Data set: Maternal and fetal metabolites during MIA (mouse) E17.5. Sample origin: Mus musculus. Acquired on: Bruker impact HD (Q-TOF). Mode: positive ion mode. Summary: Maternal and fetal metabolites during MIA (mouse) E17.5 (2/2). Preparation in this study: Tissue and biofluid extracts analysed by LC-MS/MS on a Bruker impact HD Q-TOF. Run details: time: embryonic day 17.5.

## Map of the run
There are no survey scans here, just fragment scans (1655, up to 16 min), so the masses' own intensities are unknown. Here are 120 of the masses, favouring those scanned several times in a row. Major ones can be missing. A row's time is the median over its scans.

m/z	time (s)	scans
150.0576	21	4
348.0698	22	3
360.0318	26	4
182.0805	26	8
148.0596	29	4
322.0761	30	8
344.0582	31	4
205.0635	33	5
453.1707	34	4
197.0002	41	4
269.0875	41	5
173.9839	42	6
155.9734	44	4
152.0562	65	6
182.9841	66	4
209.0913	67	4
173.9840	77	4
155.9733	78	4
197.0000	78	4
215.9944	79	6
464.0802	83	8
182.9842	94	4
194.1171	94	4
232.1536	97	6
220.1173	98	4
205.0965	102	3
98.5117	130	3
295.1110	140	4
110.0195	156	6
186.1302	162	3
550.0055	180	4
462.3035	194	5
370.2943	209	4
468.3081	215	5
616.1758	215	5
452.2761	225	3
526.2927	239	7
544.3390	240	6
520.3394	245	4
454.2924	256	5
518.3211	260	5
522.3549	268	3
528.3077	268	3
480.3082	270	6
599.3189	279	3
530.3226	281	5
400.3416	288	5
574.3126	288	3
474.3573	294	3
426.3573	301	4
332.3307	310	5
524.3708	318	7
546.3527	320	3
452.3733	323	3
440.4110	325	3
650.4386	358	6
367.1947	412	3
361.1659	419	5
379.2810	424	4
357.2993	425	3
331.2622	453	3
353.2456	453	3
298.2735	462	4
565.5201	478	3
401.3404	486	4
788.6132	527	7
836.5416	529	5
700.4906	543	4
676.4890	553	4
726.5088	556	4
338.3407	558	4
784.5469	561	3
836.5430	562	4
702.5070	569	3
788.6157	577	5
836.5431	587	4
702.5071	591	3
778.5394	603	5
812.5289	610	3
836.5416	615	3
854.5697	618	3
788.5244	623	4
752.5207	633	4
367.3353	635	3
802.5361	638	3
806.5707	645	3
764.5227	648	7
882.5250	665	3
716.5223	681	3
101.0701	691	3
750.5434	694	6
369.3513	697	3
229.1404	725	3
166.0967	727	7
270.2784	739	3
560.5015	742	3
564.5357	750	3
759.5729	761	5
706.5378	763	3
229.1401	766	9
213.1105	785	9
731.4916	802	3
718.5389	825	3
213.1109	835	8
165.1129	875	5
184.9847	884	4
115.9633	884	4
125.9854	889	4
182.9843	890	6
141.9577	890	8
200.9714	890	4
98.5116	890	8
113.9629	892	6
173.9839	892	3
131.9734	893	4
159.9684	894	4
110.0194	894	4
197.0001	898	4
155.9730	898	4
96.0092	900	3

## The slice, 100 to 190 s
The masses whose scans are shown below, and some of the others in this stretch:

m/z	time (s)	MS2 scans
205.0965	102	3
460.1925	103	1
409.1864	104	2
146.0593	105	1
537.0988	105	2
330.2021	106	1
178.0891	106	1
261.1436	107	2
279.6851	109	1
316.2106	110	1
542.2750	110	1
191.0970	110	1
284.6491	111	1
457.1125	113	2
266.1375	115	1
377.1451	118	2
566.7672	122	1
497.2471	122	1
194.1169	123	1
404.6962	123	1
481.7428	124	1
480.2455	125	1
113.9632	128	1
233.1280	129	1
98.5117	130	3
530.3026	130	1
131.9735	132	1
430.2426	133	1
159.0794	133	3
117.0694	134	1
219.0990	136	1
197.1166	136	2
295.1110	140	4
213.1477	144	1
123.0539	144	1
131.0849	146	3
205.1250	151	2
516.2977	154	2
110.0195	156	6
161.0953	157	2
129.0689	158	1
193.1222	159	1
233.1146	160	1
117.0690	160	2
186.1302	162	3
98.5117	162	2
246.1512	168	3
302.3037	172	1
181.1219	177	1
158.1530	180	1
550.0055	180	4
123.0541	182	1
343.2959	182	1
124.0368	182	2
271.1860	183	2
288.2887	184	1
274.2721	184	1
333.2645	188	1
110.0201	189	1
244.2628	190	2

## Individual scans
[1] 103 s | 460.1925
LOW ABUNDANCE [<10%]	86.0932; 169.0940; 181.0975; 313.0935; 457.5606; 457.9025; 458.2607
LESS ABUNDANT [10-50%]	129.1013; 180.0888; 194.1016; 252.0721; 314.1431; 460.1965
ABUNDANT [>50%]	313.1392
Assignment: [M+H]+ of C20H25N7O6; best candidate, uncertain: 5-methyltetrahydrofolic acid, CN1c2c(nc(N)[nH]c2=O)NCC1CNc1ccc(C(=O)NC(CCC(=O)O)C(=O)O)cc1. Class: Pteridines and derivatives.
Peak formulas, by exact mass:
129.1013 = C6H13N2O+
180.0888 = C9H12N2O2+•
181.0975 = C9H13N2O2+
194.1016 = C7H16NO5+
252.0721 = C9H10N5O4+
460.1965 = C20H26N7O6+ (precursor)
Structure candidates for C20H25N7O6 [M+H]+, most likely first:
5-methyltetrahydrofolic acid, CN1c2c(nc(N)[nH]c2=O)NCC1CNc1ccc(C(=O)NC(CCC(=O)O)C(=O)O)cc1, p=0.56
Nc1nc2c(c(=O)[nH]1)NC(CCNc1ccc(C(=O)NC(CCC(=O)O)C(=O)O)cc1)CN2, p=0.13
other, p=0.31

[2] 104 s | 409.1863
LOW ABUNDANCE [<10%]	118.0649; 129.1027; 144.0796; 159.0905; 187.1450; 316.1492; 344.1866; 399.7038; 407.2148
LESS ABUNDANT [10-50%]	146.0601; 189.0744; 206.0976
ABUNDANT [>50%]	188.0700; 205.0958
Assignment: Composition C22H25N4O4+; not identified further. Class: Indoles and derivatives.
Peak formulas, by exact mass:
118.0649 = C8H8N+
144.0796 = C10H10N+
146.0601 = C9H8NO+
159.0905 = C10H11N2+
188.0700 = C11H10NO2+
205.0958 = C11H13N2O2+

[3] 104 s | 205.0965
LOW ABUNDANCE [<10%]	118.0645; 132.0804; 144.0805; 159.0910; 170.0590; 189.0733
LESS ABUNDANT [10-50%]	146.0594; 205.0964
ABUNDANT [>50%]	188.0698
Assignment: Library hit: Tryptophan; C11H12N2O2; [M+H]+; NC(Cc1c[nH]c2ccccc12)C(=O)O. The spectrum does not separate it from O=C(O)CNCc1c[nH]c2ccccc12.
Peak formulas, by exact mass:
118.0645 = C8H8N+ (loss of C3H5NO2)
132.0804 = C9H10N+ (loss of C2H3NO2)
144.0805 = C10H10N+ (loss of CH3NO2)
146.0594 = C9H8NO+ (loss of C2H5NO)
159.0910 = C10H11N2+ (loss of CH2O2)
170.0590 = C11H8NO+ (loss of H2O + NH3)
188.0698 = C11H10NO2+ (loss of NH3)
205.0964 = C11H13N2O2+ (precursor)

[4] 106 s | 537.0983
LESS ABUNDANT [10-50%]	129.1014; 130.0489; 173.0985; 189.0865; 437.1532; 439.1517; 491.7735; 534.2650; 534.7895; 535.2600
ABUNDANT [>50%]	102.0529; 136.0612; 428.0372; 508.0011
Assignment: Fragments with one fitting formula: 136.0612 C5H6N5+, 130.0489 C5H8NO3+.

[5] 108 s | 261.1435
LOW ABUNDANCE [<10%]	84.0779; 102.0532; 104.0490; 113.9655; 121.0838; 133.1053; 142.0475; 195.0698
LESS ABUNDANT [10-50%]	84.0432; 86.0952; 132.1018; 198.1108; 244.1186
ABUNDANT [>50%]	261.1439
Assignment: [M+H]+ of C11H20N2O5; a weak lead is gamma-Glutamylleucine, CC(C)CC(NC(=O)CCC(N)C(=O)O)C(=O)O or something close to it. This scan alone may not settle the call.
Peak formulas, by exact mass:
84.0432 = C4H6NO+ (loss of C7H15NO4)
86.0952 = C5H12N+ (loss of C6H9NO5)
104.0490 = C7H6N+
132.1018 = C6H14NO2+ (loss of C5H7NO3)
261.1439 = C11H21N2O5+ (precursor)
Structure candidates for C11H20N2O5 [M+H]+, most likely first:
gamma-Glutamylleucine, CC(C)CC(NC(=O)CCC(N)C(=O)O)C(=O)O, p=0.38
gamma-Glu-Ile, CCC(C)C(NC(=O)CCC(N)C(=O)O)C(=O)O, p=0.19
2-[[(4S)-4-amino-4-carboxybutanoyl]amino]hexanoic acid, CCCCC(NC(=O)CCC(N)C(=O)O)C(=O)O, p=0.04
Glu-Leu, CC(C)CC(NC(=O)C(N)CCC(=O)O)C(=O)O, p=0.03
other, p=0.36

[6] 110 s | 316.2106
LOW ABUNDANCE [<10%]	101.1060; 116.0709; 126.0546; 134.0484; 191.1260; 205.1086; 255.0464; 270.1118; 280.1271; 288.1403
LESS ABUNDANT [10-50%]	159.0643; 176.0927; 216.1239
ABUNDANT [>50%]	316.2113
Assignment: Composition C16H30NO5+; not identified further. This scan alone may not settle the call.

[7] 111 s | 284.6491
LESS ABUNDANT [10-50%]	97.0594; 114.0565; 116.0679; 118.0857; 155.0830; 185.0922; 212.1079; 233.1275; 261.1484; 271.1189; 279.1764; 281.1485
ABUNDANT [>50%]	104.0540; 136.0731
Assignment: No annotation.

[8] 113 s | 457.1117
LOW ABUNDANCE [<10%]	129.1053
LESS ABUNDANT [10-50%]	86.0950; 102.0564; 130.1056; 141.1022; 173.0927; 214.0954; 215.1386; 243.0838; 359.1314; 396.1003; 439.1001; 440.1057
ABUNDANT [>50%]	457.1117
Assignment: [M+H]+ of C17H21N4O9P; best candidate, uncertain: flavin mononucleotide, Cc1cc2nc3c(O)nc(=O)nc-3n(CC(O)C(O)C(O)COP(=O)(O)O)c2cc1C.

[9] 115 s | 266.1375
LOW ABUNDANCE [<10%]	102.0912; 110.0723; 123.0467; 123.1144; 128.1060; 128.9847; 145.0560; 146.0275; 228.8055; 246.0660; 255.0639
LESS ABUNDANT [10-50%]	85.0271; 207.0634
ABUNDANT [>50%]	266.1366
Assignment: Tentative composition C14H20NO4+.

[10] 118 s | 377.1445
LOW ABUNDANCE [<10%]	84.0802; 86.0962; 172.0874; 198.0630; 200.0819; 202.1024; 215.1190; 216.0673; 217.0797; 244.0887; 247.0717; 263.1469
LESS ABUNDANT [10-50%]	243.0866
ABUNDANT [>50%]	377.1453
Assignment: [M+H]+ of C17H20N4O6; best candidate, uncertain: Riboflavin, Cc1cc2nc3c(=O)[nH]c(=O)nc-3n(CC(O)C(O)C(O)CO)c2cc1C. Class: Pteridines and derivatives.
Peak formulas, by exact mass:
84.0802 = C5H10N+
86.0962 = C5H12N+
172.0874 = C12H12O+•
200.0819 = C11H10N3O+ (loss of C6H11NO5)
216.0673 = C15H8N2+•
377.1453 = C17H21N4O6+ (precursor)
Structure candidates for C17H20N4O6 [M+H]+, most likely first:
Riboflavin, Cc1cc2nc3c(=O)[nH]c(=O)nc-3n(CC(O)C(O)C(O)CO)c2cc1C, p=0.56
Cc1ccc2c(nc3c(=O)[nH]c(=O)nc-3n2CC(O)C(O)C(O)CO)c1C, p=0.07
other, p=0.37

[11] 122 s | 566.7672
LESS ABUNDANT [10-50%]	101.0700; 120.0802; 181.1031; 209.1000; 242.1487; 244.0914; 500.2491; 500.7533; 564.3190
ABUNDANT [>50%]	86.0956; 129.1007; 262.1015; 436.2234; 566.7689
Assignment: Fragments with one fitting formula: 120.0802 C8H10N+, 101.0700 C4H9N2O+, 86.0956 C5H12N+.

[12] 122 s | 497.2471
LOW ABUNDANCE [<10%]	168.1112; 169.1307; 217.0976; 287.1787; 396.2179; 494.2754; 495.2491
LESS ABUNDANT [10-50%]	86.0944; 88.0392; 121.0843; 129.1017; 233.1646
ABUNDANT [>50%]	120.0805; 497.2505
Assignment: Fragments with one fitting formula: 129.1017 C6H13N2O+, 120.0805 C8H10N+, 88.0392 C3H6NO2+.

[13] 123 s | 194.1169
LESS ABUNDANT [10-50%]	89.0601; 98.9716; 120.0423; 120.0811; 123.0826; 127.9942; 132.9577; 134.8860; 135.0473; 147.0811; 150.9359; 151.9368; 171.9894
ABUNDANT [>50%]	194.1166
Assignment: Tentative composition C11H16NO2+.

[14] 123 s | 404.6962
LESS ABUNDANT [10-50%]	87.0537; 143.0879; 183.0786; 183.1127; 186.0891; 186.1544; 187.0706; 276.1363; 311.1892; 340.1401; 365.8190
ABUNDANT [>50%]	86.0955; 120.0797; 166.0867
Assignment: Fragments with one fitting formula: 120.0797 C8H10N+, 86.0955 C5H12N+.

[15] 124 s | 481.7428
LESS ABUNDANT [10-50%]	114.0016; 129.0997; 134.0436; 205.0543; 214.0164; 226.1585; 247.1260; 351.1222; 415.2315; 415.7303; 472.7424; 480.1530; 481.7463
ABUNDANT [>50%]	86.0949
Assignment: No confident match or formula.

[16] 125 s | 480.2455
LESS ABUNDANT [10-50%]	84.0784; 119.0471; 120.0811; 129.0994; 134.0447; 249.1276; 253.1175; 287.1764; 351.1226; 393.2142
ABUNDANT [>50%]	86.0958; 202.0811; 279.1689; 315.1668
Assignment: Fragments with one fitting formula: 120.0811 C8H10N+, 86.0958 C5H12N+.

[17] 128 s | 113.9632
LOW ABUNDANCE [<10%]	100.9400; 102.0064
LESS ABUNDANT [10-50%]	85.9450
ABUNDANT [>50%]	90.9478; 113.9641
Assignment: Likely inorganic or metal-containing ion.

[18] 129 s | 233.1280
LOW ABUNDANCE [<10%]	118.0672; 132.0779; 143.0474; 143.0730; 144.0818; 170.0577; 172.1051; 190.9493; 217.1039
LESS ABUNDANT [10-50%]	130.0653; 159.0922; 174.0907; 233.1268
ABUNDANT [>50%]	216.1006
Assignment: Tryptophan ethyl ester, C13H16N2O2, [M+H]+, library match (level 2). SMILES CCOC(=O)C(N)Cc1c[nH]c2ccccc12.
Peak formulas, by exact mass:
130.0653 = C9H8N+ indolylmethyl (quinolinium)
174.0907 = C11H12NO+ (loss of C2H5NO)
216.1006 = C13H14NO2+ (loss of NH3)
233.1268 = C13H17N2O2+ (precursor)

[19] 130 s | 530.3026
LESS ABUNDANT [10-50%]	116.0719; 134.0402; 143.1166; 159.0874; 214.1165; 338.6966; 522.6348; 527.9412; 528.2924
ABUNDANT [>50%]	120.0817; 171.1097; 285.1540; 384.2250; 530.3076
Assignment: Unassigned.

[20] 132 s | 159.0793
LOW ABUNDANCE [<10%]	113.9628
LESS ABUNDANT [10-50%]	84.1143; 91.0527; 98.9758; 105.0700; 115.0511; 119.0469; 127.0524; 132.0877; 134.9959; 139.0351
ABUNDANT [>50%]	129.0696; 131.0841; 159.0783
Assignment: Neutral losses: CO to 131.0841, CH2O to 129.0696, CH4O to 127.0524. Fragments with one fitting formula: 129.0696 C10H9+, 105.0700 C8H9+.

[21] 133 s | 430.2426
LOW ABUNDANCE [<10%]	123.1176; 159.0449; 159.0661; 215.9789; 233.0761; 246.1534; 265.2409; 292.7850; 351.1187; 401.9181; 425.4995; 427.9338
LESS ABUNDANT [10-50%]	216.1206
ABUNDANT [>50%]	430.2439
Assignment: Composition C21H36NO8+; not identified further. This scan alone may not settle the call.

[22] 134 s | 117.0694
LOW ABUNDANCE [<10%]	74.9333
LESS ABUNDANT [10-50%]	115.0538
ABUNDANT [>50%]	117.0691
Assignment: Composition C9H9+; not identified further.

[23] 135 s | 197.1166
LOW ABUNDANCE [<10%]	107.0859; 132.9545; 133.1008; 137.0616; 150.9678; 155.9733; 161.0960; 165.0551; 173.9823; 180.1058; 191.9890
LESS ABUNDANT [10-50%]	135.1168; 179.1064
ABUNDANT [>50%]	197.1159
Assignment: Likely Loliolide, CC1(C)CC(O)CC2(C)OC(=O)C=C12 (C11H16O3, [M+H]+).
Peak formulas, by exact mass:
107.0859 = C8H11+ (loss of C3H6O3)
133.1008 = C10H13+ (loss of CH2O2 + H2O)
135.1168 = C10H15+ (loss of CH2O3)
161.0960 = C11H13O+ (loss of 2 H2O)
179.1064 = C11H15O2+ (loss of H2O)
197.1159 = C11H17O3+ (precursor)
Structure candidates for C11H16O3 [M+H]+, most likely first:
Loliolide, CC1(C)CC(O)CC2(C)OC(=O)C=C12, p=0.84
other, p=0.16

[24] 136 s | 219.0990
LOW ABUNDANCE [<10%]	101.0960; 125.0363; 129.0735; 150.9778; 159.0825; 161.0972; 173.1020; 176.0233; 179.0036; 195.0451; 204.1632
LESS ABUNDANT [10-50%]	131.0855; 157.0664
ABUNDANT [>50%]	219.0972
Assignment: Comes out with scan 23, and the two masses fit one molecule, C11H16O3, as [M+H]+ there and [M+Na]+ here. That would make the ion C11H16NaO3+.

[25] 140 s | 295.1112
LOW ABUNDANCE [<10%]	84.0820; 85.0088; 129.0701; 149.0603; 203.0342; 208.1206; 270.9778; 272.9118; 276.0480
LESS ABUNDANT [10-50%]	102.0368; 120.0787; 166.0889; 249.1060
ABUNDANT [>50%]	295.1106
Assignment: Tentative composition C14H19N2O3S+.

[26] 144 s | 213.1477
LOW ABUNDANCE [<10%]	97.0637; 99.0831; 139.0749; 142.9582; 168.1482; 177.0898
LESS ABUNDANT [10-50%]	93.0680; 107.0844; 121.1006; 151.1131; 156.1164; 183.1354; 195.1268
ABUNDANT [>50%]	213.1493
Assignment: Fragments with one fitting formula: 168.1482 C9H18N3+, 121.1006 C9H13+, 107.0844 C8H11+.

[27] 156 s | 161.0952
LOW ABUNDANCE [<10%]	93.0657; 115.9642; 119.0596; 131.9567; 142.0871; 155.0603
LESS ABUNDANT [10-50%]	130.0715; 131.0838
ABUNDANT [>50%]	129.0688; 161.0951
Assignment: Tentative composition C11H13O+. Possibly formed in the source.
Peak formulas, by exact mass:
129.0688 = C10H9+ (loss of CH4O)
161.0951 = C11H13O+ (precursor)

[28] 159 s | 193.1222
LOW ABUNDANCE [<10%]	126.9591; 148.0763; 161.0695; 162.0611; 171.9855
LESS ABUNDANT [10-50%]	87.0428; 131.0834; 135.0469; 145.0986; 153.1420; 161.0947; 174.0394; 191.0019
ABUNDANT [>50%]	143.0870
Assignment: Composition C12H17O2+; not identified further. This scan alone may not settle the call. Much of the strong signal is not assigned to this ion.

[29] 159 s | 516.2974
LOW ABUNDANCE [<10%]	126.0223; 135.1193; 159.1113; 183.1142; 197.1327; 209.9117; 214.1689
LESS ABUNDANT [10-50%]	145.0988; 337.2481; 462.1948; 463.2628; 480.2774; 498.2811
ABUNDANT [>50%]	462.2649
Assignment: Likely formula C26H45NO7S ([M+H]+, ion C26H46NO7S+).
Peak formulas, by exact mass:
126.0223 = C2H8NO3S+
197.1327 = C15H17+
462.2649 = C26H40NO4S+ (loss of 3 H2O)
480.2774 = C26H42NO5S+ (loss of 2 H2O)
Structure candidates for C26H45NO7S [M+H]+, most likely first:
taurohyocholic acid, CC(CCC(=O)NCCS(=O)(=O)O)C1CCC2C3C(O)C(O)C4CC(O)CCC4(C)C3CCC12C, p=0.14
CC(CCC(=O)NCCS(=O)(=O)O)C1CCC2C3(O)CCC4CC(O)CCC4(C)C3CC(O)C12C, p=0.08
other, p=0.78

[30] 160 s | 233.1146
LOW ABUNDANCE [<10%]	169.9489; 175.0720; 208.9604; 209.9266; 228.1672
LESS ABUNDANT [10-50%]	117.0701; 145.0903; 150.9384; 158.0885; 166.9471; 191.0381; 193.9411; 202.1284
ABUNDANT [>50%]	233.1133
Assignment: Composition C12H18NaO3+; not identified further. Another ion of the same compound would help confirm this.

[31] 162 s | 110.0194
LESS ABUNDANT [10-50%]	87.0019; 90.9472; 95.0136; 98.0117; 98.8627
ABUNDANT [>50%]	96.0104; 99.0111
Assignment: Likely inorganic or metal-containing ion. This scan alone may not settle the call.

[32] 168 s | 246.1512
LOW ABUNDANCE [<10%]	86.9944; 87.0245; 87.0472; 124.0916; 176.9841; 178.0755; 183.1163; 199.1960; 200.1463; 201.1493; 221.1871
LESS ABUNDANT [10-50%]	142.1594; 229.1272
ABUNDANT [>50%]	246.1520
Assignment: Tentative composition C12H24NO2S+. This scan alone may not settle the call.

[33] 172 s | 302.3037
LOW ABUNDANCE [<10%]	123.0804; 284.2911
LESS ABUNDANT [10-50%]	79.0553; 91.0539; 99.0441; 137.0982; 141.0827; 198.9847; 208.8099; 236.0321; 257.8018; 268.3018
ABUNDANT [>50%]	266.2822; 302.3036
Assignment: Composition C18H40NO2+; not identified further. This scan alone may not settle the call.

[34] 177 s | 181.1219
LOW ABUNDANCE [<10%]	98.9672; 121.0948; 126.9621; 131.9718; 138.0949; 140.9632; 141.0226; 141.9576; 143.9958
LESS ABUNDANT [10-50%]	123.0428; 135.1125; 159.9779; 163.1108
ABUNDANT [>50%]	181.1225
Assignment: Likely formula C11H16O2 ([M+H]+, ion C11H17O2+).

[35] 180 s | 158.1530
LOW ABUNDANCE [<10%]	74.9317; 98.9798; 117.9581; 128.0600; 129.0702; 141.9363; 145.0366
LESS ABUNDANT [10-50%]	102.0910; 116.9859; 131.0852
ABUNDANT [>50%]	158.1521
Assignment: Tentative composition C9H20NO+. This scan alone may not settle the call.

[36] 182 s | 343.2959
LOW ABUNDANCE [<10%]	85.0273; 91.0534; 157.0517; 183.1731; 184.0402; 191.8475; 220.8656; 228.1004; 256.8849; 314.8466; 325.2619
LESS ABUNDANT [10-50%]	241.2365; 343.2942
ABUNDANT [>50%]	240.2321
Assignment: Tentative composition C19H39N2O3+. Class: Carboxylic acids and derivatives.
Peak formulas, by exact mass:
85.0273 = C4H5O2+
91.0534 = C7H7+
183.1731 = C12H23O+ (loss of C7H16N2O2)
240.2321 = C15H30NO+ (loss of C4H9NO2)
343.2942 = C19H39N2O3+ (precursor)

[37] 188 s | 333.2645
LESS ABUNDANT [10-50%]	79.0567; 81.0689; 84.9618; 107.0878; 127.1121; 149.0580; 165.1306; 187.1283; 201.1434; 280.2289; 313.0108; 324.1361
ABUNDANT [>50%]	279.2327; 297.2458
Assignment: Tentative composition C18H37O5+. This scan alone may not settle the call.

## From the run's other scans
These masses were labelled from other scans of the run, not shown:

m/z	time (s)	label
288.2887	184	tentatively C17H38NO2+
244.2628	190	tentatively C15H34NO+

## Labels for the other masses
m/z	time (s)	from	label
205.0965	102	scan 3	putatively Tryptophan or an isomer, C11H12N2O2 [M+H]+
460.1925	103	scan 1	tentatively 5-methyltetrahydrofolic acid, C20H25N7O6 [M+H]+
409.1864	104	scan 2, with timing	probably [2M+H]+ of the molecule that gives 205.0965 (putatively Tryptophan or an isomer)
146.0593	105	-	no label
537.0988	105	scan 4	no label
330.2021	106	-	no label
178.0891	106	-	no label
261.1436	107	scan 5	tentatively gamma-Glutamylleucine or an isomer, C11H20N2O5 [M+H]+
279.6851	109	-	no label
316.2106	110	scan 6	probably C16H30NO5+
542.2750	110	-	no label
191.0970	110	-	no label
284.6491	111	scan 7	no label
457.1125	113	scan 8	tentatively flavin mononucleotide, C17H21N4O9P [M+H]+
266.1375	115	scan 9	tentatively C14H20NO4+
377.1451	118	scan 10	tentatively Riboflavin, C17H20N4O6 [M+H]+
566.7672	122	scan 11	no label
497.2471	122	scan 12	no label
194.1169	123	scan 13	tentatively C11H16NO2+
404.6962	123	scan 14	no label
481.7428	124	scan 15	no label
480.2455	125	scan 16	no label
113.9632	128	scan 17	probably an inorganic or metal-containing ion
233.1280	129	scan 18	putatively Tryptophan ethyl ester, C13H16N2O2 [M+H]+
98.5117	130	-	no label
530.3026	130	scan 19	no label
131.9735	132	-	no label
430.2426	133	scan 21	probably C21H36NO8+
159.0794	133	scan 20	no label
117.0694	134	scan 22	probably C9H9+
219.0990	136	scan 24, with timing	probably [M+Na]+ of the molecule that gives 197.1166 (likely Loliolide)
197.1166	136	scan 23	likely Loliolide, C11H16O3 [M+H]+
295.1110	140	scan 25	tentatively C14H19N2O3S+
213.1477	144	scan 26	no label
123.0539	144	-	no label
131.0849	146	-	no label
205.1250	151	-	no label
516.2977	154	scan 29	probably C26H45NO7S [M+H]+
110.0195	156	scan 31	probably an inorganic or metal-containing ion
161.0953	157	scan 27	tentatively C11H13O+
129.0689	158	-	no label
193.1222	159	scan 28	probably C12H17O2+ (the spectrum may be mixed)
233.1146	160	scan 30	probably C12H18NaO3+
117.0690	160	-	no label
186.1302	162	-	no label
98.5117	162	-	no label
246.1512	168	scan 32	tentatively C12H24NO2S+
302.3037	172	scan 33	probably C18H40NO2+
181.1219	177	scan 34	probably C11H16O2 [M+H]+
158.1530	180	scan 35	tentatively C9H20NO+
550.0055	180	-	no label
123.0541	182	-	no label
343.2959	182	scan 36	tentatively C19H39N2O3+
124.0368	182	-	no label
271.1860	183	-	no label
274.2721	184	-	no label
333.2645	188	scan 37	tentatively C18H37O5+
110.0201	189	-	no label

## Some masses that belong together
- At 102 s, 2 masses probably come from one molecule, putatively Tryptophan or an isomer (C11H12N2O2): 205.0965 [M+H]+ and 409.1864 [2M+H]+.
- At 136 s, 2 masses probably come from one molecule, likely Loliolide (C11H16O3): 197.1166 [M+H]+ and 219.0990 [M+Na]+.